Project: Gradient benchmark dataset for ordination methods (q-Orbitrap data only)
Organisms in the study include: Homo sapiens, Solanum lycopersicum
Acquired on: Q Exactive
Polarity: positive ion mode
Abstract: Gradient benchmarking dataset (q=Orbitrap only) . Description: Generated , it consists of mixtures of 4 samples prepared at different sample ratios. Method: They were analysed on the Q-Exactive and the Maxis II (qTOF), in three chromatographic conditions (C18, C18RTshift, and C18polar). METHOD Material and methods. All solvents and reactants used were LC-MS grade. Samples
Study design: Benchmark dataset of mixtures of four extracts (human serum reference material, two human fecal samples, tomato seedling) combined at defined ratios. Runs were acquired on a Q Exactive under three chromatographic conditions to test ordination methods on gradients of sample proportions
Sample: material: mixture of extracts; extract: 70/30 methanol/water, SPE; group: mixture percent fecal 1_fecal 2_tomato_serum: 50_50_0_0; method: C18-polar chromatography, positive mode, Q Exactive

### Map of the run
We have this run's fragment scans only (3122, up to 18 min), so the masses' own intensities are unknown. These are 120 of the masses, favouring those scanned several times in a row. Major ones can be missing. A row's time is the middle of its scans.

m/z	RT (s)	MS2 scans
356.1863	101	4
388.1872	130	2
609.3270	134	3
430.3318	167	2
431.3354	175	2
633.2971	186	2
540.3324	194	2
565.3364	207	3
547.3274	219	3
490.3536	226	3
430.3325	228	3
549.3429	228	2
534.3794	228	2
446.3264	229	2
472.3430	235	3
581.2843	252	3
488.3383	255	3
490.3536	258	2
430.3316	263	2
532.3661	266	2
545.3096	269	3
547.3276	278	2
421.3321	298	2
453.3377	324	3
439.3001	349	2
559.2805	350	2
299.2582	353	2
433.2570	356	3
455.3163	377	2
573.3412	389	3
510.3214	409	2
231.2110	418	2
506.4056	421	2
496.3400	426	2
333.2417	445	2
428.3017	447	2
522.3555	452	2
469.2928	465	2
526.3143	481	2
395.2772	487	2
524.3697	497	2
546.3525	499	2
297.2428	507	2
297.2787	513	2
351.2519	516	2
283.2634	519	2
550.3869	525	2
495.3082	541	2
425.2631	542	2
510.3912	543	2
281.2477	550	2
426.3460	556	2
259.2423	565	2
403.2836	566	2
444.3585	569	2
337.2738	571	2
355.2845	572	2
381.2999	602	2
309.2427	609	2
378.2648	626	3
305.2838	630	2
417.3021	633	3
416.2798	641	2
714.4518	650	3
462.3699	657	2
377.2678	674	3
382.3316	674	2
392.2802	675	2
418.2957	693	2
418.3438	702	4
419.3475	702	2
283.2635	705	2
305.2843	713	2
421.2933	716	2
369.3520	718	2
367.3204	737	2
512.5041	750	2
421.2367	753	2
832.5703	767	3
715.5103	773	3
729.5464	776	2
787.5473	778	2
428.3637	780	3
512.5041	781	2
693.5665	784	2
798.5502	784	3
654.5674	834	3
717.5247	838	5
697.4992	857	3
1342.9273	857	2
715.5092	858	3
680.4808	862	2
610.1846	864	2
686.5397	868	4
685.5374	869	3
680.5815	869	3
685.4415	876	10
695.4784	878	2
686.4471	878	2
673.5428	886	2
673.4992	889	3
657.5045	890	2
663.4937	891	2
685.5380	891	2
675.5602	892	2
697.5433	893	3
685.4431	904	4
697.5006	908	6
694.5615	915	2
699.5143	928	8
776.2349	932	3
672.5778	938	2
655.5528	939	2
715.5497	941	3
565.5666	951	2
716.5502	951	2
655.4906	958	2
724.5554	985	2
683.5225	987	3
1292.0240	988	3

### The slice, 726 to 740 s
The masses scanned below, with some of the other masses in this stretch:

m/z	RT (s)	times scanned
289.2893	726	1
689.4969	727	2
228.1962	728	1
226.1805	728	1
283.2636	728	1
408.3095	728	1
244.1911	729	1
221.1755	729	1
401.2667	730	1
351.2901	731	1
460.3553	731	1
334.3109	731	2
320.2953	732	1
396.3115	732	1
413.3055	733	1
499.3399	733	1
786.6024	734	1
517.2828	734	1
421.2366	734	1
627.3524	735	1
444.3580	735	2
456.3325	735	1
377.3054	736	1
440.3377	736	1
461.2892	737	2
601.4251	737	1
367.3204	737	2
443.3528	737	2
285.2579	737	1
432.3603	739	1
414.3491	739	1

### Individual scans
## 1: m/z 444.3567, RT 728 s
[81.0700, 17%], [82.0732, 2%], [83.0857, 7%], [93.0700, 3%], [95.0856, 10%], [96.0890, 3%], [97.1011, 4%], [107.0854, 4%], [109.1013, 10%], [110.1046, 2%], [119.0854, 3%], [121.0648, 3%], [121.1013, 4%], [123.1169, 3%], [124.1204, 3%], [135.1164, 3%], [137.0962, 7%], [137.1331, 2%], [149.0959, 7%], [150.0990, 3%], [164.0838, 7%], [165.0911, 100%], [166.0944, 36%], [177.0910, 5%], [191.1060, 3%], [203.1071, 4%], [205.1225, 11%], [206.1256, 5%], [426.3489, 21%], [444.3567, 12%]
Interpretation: Tentative composition C29H47O3+. The selected precursor is its M+1 isotope peak.

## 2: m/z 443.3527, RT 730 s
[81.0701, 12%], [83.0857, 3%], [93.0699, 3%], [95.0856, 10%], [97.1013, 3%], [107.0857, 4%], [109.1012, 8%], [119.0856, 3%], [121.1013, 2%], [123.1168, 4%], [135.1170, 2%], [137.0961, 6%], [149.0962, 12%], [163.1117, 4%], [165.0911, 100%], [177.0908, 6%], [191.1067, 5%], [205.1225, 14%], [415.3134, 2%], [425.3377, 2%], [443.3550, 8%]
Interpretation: Ion formula C29H47O3+; adduct and structure open. Likely class: Prenol lipids.
Annotated peaks: 81.0701: C6H9+ | 95.0856: C7H11+ | 109.1012: C8H13+ | 137.0961: C9H13O+ | 149.0962: C10H13O+ | 163.1117: C11H15O+ | 165.0911: C10H13O2+ | 177.0908: C11H13O2+ | 191.1067: C12H15O2+ | 205.1225: C13H17O2+ | 443.3550: C29H47O3+ precursor

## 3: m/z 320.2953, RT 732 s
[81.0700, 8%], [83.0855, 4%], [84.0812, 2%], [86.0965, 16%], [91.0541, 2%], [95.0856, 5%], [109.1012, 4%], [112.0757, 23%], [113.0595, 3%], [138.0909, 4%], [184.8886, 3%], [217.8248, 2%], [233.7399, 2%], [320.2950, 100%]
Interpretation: A weak lead: FA 16:2 amide of piperidine, C21H37NO, [M+H]+.
Annotated peaks: 81.0700: C6H9+ | 83.0855: C6H11+ | 84.0812: C5H10N+ | 86.0965: C5H12N+ | 91.0541: C7H7+ | 95.0856: C7H11+ | 109.1012: C8H13+ | 112.0757: C6H10NO+ | 138.0909: C8H12NO+ (loss of C13H26) | 320.2950: C21H38NO+ precursor

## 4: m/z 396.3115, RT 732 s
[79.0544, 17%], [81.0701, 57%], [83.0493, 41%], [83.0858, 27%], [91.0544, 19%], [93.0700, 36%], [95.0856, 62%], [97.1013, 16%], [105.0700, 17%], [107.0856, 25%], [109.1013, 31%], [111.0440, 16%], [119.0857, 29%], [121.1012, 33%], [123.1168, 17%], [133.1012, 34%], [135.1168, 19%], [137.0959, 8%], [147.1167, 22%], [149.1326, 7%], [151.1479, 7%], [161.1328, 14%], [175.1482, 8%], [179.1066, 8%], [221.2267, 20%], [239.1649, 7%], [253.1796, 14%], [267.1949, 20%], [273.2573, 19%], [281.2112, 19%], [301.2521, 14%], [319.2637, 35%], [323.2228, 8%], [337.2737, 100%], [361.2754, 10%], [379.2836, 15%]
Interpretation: Likely formula C23H38O4 ([M+NH4]+, ion C23H42NO4+).
Annotated peaks: 79.0544: C6H7+ | 81.0701: C6H9+ | 83.0493: C5H7O+ | 83.0858: C6H11+ | 91.0544: C7H7+ | 93.0700: C7H9+ | 95.0856: C7H11+ | 97.1013: C7H13+ | 105.0700: C8H9+ | 107.0856: C8H11+ | 109.1013: C8H13+ | 111.0440: C6H7O2+ | 119.0857: C9H11+ | 123.1168: C9H15+ | 133.1012: C10H13+ | 137.0959: C9H13O+ | 147.1167: C11H15+ | 149.1326: C11H17+ | 151.1479: C11H19+ | 161.1328: C12H17+ | 175.1482: C13H19+ | 179.1066: C11H15O2+ | 221.2267: C16H29+ (loss of C7H13NO4) | 239.1649: C14H23O3+ (loss of C9H19NO) | 253.1796: C15H25O3+ (loss of C8H17NO) | 267.1949: C16H27O3+ (loss of C7H15NO) | 273.2573: C20H33+ (loss of C3H9NO4) | 281.2112: C17H29O3+ (loss of C6H13NO) | 301.2521: C21H33O+ | 319.2637: C21H35O2+ (loss of C2H7NO2) | 323.2228: C19H31O4+ (loss of C4H11N) | 337.2737: C21H37O3+ (loss of C2H5NO) | 379.2836: C23H39O4+ (loss of NH3)

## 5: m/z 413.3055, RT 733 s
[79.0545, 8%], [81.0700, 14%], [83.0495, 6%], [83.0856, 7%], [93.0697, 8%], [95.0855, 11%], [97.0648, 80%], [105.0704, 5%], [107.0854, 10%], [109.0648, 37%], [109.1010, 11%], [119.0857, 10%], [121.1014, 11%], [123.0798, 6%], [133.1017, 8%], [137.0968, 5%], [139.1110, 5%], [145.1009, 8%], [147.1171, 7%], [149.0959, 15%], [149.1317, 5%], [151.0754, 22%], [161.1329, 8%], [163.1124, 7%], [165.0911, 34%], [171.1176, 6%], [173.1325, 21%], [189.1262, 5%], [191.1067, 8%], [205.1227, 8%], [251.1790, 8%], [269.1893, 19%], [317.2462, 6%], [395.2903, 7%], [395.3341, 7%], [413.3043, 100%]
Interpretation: Ion formula C27H41O3+; adduct and structure open.
Annotated peaks: 79.0545: C6H7+ | 81.0700: C6H9+ | 83.0495: C5H7O+ | 83.0856: C6H11+ | 93.0697: C7H9+ | 95.0855: C7H11+ | 97.0648: C6H9O+ | 105.0704: C8H9+ | 107.0854: C8H11+ | 109.0648: C7H9O+ | 109.1010: C8H13+ | 119.0857: C9H11+ | 123.0798: C8H11O+ | 133.1017: C10H13+ | 137.0968: C9H13O+ | 139.1110: C9H15O+ | 145.1009: C11H13+ | 147.1171: C11H15+ | 149.0959: C10H13O+ | 149.1317: C11H17+ | 151.0754: C9H11O2+ | 161.1329: C12H17+ | 163.1124: C11H15O+ | 165.0911: C10H13O2+ | 171.1176: C13H15+ | 173.1325: C13H17+ | 191.1067: C12H15O2+ | 205.1227: C13H17O2+ | 251.1790: C19H23+ (loss of C8H18O3) | 269.1893: C19H25O+ (loss of C8H16O2) | 413.3043: C27H41O3+ precursor

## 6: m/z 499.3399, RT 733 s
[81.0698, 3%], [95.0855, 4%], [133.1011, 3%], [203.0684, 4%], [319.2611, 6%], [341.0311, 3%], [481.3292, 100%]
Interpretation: Likely formula C29H48O5 ([M+Na]+, ion C29H48NaO5+).
Annotated peaks: 319.2611: C19H36NaO2+ (loss of C10H12O3) | 481.3292: C29H46NaO4+ (loss of H2O)

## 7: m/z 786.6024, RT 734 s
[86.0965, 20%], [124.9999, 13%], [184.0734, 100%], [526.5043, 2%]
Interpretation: Lipid: PC 36:2 (C44H84NO8P, [M+H]+).
Annotated peaks: 86.0965: C5H12N+ | 124.9999: C2H6O4P+ | 184.0734: C5H15NO4P+

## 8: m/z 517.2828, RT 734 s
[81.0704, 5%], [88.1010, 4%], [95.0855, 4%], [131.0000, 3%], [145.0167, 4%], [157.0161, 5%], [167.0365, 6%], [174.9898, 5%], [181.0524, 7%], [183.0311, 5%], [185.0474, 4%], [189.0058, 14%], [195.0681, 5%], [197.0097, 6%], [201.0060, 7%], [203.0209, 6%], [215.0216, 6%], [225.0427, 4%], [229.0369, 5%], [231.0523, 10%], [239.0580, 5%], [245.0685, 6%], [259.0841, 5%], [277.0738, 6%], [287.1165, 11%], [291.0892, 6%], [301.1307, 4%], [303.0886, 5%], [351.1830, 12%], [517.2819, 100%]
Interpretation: Fragments with one fitting formula: 95.0855 C7H11+, 81.0704 C6H9+.

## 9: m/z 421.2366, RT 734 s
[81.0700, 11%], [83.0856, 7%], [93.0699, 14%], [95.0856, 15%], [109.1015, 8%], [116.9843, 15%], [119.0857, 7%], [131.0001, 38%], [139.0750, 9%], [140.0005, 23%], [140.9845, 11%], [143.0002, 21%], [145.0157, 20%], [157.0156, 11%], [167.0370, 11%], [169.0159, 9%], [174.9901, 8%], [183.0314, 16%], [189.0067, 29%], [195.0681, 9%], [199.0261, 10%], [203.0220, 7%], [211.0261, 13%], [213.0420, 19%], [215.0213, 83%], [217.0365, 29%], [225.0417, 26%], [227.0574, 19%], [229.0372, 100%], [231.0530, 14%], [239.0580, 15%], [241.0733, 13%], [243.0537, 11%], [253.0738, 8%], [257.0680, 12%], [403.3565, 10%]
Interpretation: Fragments with one fitting formula: 119.0857 C9H11+, 109.1015 C8H13+, 95.0856 C7H11+, 93.0699 C7H9+, 83.0856 C6H11+, 81.0700 C6H9+.

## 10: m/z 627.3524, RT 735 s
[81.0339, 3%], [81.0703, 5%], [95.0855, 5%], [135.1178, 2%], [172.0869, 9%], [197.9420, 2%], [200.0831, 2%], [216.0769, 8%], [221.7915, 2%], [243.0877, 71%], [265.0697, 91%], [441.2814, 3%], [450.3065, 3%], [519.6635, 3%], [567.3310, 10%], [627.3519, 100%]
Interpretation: Losses from the precursor: C2H4O2 to 567.3310. Fragments with one fitting formula: 172.0869 C10H10N3+, 81.0703 C6H9+.

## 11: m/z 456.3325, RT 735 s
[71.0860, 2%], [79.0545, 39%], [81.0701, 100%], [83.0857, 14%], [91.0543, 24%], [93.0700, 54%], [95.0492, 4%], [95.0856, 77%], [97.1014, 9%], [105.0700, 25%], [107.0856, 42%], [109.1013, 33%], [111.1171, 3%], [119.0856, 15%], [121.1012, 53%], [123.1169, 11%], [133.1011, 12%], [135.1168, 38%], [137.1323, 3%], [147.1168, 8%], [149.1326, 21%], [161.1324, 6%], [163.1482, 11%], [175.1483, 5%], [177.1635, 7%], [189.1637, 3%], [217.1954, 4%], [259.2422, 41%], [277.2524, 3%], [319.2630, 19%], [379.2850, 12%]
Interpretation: Ion formula C25H46NO6+; adduct and structure open.
Annotated peaks: 79.0545: C6H7+ | 81.0701: C6H9+ | 83.0857: C6H11+ | 91.0543: C7H7+ | 93.0700: C7H9+ | 95.0856: C7H11+ | 97.1014: C7H13+ | 105.0700: C8H9+ | 107.0856: C8H11+ | 109.1013: C8H13+ | 119.0856: C9H11+ | 123.1169: C9H15+ | 133.1011: C10H13+ | 147.1168: C11H15+ | 149.1326: C11H17+ | 161.1324: C12H17+ | 163.1482: C12H19+ | 175.1483: C13H19+ | 177.1635: C13H21+ | 259.2422: C19H31+ (loss of C6H15NO6) | 319.2630: C21H35O2+ (loss of C4H11NO4) | 379.2850: C23H39O4+ (loss of C2H7NO2)

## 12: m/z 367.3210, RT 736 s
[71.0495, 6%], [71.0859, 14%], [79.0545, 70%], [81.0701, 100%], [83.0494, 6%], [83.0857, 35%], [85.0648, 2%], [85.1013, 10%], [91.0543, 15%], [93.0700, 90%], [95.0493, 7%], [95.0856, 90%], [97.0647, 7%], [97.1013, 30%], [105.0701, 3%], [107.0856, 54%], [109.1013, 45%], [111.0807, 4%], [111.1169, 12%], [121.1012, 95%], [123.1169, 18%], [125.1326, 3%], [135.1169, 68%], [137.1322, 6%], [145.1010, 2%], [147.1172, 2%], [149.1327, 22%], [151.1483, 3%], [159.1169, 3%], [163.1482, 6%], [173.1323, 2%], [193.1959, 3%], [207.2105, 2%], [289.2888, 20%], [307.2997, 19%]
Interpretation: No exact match. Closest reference: Avocadene 1-acetate, C=CCCCCCCCCCCCC(O)CC(O)COC(C)=O ([M+H-H2O]+ 311.2581), shifted by +56.0626 (+C4H8). That gives C23H43O3+. Probably C4H8 more (longer chain); the site is not known. The formula is firmer than the structure.
Annotated peaks: 71.0495: C4H7O+ | 79.0545: C6H7+ | 81.0701: C6H9+ | 83.0494: C5H7O+ | 83.0857: C6H11+ | 85.0648: C5H9O+ | 91.0543: C7H7+ | 93.0700: C7H9+ | 95.0493: C6H7O+ | 95.0856: C7H11+ | 97.0647: C6H9O+ | 97.1013: C7H13+ | 105.0701: C8H9+ | 107.0856: C8H11+ | 109.1013: C8H13+ | 111.0807: C7H11O+ | 123.1169: C9H15+ | 137.1322: C10H17+ | 147.1172: C11H15+ | 149.1327: C11H17+ | 151.1483: C11H19+ | 163.1482: C12H19+ | 193.1959: C14H25+ (loss of C9H18O3) | 207.2105: C15H27+ (loss of C8H16O3) | 289.2888: C21H37+ (loss of C2H6O3) | 307.2997: C21H39O+ (loss of C2H4O2)

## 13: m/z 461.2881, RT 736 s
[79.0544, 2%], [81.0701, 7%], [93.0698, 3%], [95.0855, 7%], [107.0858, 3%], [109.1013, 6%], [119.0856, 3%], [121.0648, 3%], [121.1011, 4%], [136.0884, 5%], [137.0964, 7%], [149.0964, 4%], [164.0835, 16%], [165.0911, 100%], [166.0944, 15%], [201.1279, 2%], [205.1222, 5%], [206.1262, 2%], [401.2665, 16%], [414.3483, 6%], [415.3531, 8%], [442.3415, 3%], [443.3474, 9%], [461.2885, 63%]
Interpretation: Likely formula C25H42O6 ([M+Na]+, ion C25H42NaO6+). A better scan would help confirm this.
Annotated peaks: 81.0701: C6H9+ | 95.0855: C7H11+ | 109.1013: C8H13+ | 137.0964: C9H13O+ | 149.0964: C10H13O+ | 164.0835: C10H12O2+• | 165.0911: C10H13O2+ | 205.1222: C13H17O2+ | 401.2665: C23H38NaO4+ (loss of C2H4O2) | 461.2885: C25H42NaO6+ precursor

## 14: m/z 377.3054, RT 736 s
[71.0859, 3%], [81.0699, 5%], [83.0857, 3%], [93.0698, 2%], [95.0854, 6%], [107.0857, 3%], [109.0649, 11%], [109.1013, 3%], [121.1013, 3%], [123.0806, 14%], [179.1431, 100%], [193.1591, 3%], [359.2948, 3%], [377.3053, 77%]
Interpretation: Tentative composition C24H41O3+.
Annotated peaks: 81.0699: C6H9+ | 95.0854: C7H11+ | 109.0649: C7H9O+ | 123.0806: C8H11O+ | 179.1431: C12H19O+ (loss of C12H22O2) | 377.3053: C24H41O3+ precursor

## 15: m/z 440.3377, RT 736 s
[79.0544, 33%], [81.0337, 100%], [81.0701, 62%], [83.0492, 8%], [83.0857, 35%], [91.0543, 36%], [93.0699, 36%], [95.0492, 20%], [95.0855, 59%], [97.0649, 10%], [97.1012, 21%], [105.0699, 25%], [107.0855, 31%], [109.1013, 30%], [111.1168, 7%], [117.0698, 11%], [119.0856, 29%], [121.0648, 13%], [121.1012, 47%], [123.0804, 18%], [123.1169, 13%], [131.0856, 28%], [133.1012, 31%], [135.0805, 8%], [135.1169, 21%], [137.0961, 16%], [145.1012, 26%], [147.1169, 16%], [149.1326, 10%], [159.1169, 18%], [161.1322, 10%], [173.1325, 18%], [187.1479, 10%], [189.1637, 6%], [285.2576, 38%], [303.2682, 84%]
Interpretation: Likely formula C25H42O5 ([M+NH4]+, ion C25H46NO5+). Likely class: Fatty Acyls.
Annotated peaks: 79.0544: C6H7+ | 81.0337: C5H5O+ | 81.0701: C6H9+ | 83.0492: C5H7O+ | 83.0857: C6H11+ | 91.0543: C7H7+ | 93.0699: C7H9+ | 95.0492: C6H7O+ | 95.0855: C7H11+ | 97.0649: C6H9O+ | 97.1012: C7H13+ | 105.0699: C8H9+ | 107.0855: C8H11+ | 109.1013: C8H13+ | 111.1168: C8H15+ | 117.0698: C9H9+ | 119.0856: C9H11+ | 121.0648: C8H9O+ | 123.0804: C8H11O+ | 123.1169: C9H15+ | 131.0856: C10H11+ | 133.1012: C10H13+ | 135.0805: C9H11O+ | 137.0961: C9H13O+ | 145.1012: C11H13+ | 147.1169: C11H15+ | 149.1326: C11H17+ | 159.1169: C12H15+ | 161.1322: C12H17+ | 173.1325: C13H17+ | 187.1479: C14H19+ | 189.1637: C14H21+ | 303.2682: C21H35O+ (loss of C4H11NO4)

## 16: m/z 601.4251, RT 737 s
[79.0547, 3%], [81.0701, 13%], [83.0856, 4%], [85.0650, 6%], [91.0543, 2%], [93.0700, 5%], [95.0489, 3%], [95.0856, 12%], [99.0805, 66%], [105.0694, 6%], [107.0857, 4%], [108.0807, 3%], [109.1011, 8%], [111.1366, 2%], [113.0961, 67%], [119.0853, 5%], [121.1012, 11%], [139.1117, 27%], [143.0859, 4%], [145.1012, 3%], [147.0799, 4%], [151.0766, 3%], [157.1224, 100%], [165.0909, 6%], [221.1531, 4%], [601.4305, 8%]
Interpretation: Tentative composition C40H57O4+. A better scan would help confirm this.
Annotated peaks: 81.0701: C6H9+ | 85.0650: C5H9O+ | 93.0700: C7H9+ | 95.0856: C7H11+ | 99.0805: C6H11O+ | 105.0694: C8H9+ | 107.0857: C8H11+ | 109.1011: C8H13+ | 113.0961: C7H13O+ | 119.0853: C9H11+ | 139.1117: C9H15O+ | 143.0859: C11H11+ | 157.1224: C9H17O2+ | 165.0909: C10H13O2+ | 221.1531: C14H21O2+ | 601.4305: C40H57O4+ precursor

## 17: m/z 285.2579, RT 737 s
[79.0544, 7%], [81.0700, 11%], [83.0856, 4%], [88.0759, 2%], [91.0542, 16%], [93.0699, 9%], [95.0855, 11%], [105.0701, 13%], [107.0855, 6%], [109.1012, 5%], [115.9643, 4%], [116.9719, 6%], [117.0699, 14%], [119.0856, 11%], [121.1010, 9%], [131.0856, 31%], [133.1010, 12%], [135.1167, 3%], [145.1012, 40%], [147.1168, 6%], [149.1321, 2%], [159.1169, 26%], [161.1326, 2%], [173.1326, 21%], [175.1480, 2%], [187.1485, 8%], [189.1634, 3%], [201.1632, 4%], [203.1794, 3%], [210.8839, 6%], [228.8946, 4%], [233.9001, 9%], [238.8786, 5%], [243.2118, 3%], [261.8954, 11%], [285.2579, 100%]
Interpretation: Ion formula C21H33+; adduct and structure open.
Annotated peaks: 79.0544: C6H7+ | 81.0700: C6H9+ | 83.0856: C6H11+ | 91.0542: C7H7+ (loss of C14H26) | 93.0699: C7H9+ (loss of C14H24) | 95.0855: C7H11+ (loss of C14H22) | 105.0701: C8H9+ (loss of C13H24) | 107.0855: C8H11+ (loss of C13H22) | 109.1012: C8H13+ (loss of C13H20) | 117.0699: C9H9+ (loss of C12H24) | 119.0856: C9H11+ (loss of C12H22) | 131.0856: C10H11+ (loss of C11H22) | 133.1010: C10H13+ (loss of C11H20) | 145.1012: C11H13+ (loss of C10H20) | 147.1168: C11H15+ (loss of C10H18) | 149.1321: C11H17+ (loss of C10H16) | 159.1169: C12H15+ (loss of C9H18) | 161.1326: C12H17+ (loss of C9H16) | 173.1326: C13H17+ (loss of C8H16) | 175.1480: C13H19+ (loss of C8H14) | 187.1485: C14H19+ (loss of C7H14) | 189.1634: C14H21+ (loss of C7H12) | 201.1632: C15H21+ (loss of C6H12) | 203.1794: C15H23+ (loss of C6H10) | 243.2118: C18H27+ (loss of C3H6) | 285.2579: C21H33+ precursor

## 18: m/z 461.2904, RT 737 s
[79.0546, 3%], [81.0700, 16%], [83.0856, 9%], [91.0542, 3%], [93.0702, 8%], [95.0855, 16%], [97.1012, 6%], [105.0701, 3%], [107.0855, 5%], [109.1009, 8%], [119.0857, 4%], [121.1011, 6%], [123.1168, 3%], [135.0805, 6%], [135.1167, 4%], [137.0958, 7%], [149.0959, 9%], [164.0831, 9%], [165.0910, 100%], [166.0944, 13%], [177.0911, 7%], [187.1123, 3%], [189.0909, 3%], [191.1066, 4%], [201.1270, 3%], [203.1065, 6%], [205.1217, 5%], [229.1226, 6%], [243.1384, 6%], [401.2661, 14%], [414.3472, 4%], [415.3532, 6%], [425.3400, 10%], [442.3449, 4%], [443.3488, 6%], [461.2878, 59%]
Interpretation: Candidate ion formulas, none certain: C27H41O6+, score 0.61. Under C27H41O6+: assigned product ions: 243.1384 C16H19O2+, 229.1226 C15H17O2+, 205.1217 C13H17O2+, 203.1065 C13H15O2+, 177.0911 C11H13O2+, 165.0910 C10H13O2+, 149.0959 C10H13O+, 137.0958 C9H13O+, 135.0805 C9H11O+, 119.0857 C9H11+, 109.1009 C8H13+, 107.0855 C8H11+, 97.1012 C7H13+, 95.0855 C7H11+, 93.0702 C7H9+, 83.0856 C6H11+, 81.0700 C6H9+.

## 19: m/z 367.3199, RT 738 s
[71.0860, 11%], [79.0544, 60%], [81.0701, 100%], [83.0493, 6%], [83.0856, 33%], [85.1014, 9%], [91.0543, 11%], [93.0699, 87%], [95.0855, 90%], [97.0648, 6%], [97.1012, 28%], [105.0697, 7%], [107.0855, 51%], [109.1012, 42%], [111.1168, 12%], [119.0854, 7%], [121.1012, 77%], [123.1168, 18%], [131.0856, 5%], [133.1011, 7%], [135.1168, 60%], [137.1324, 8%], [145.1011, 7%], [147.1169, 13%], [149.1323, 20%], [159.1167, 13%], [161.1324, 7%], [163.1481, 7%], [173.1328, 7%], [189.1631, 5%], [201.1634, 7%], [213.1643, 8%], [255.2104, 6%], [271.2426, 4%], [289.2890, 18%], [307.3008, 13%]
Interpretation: Ion formula C23H43O3+; adduct and structure open.
Annotated peaks: 71.0860: C5H11+ | 79.0544: C6H7+ | 81.0701: C6H9+ | 83.0493: C5H7O+ | 83.0856: C6H11+ | 85.1014: C6H13+ | 91.0543: C7H7+ | 93.0699: C7H9+ | 95.0855: C7H11+ | 97.0648: C6H9O+ | 97.1012: C7H13+ | 105.0697: C8H9+ | 107.0855: C8H11+ | 109.1012: C8H13+ | 111.1168: C8H15+ | 119.0854: C9H11+ | 123.1168: C9H15+ | 131.0856: C10H11+ | 133.1011: C10H13+ | 137.1324: C10H17+ | 145.1011: C11H13+ | 147.1169: C11H15+ | 149.1323: C11H17+ | 159.1167: C12H15+ | 161.1324: C12H17+ | 163.1481: C12H19+ | 173.1328: C13H17+ | 189.1631: C14H21+ | 201.1634: C15H21+ | 271.2426: C20H31+ | 289.2890: C21H37+ (loss of C2H6O3)

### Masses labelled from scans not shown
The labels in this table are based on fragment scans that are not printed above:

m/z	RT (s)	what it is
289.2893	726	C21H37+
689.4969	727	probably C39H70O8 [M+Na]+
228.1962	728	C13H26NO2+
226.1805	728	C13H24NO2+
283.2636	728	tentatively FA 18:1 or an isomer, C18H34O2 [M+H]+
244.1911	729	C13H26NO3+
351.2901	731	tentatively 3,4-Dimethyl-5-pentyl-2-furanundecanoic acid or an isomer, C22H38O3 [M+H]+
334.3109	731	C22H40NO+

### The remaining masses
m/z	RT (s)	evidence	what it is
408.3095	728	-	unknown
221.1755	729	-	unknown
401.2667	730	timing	probably [M+Na]+ of the molecule that gives 396.3115 (C23H38O4)
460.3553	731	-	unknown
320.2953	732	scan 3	tentatively FA 16:2 amide of piperidine, C21H37NO [M+H]+
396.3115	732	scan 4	probably C23H38O4 [M+NH4]+
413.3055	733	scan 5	C27H41O3+
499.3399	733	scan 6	probably C29H48O5 [M+Na]+
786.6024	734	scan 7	PC 36:2, C44H84NO8P [M+H]+
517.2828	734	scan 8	unknown
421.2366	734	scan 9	unknown
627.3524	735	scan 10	unknown
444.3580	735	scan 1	perhaps an isotope peak of C29H47O3+
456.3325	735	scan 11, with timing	probably [M+NH4]+ of the molecule that gives 461.2892 (C25H42O6)
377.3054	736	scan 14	tentatively C24H41O3+
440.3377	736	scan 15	probably C25H42O5 [M+NH4]+
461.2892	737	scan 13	probably C25H42O6 [M+Na]+
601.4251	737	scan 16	tentatively C40H57O4+
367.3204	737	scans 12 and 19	C23H43O3+
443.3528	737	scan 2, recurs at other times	C29H47O3+ (perhaps background, or a peak's tail)
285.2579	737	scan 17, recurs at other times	C21H33+ (perhaps background, or a peak's tail)
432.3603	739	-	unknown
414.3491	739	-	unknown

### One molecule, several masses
- At 732 s, 2 masses probably come from one molecule, C23H38O4: 396.3115 [M+NH4]+ and 401.2667 [M+Na]+.
- At 737 s, 2 masses probably come from one molecule, C25H42O6: 461.2892 [M+Na]+ and 456.3325 [M+NH4]+.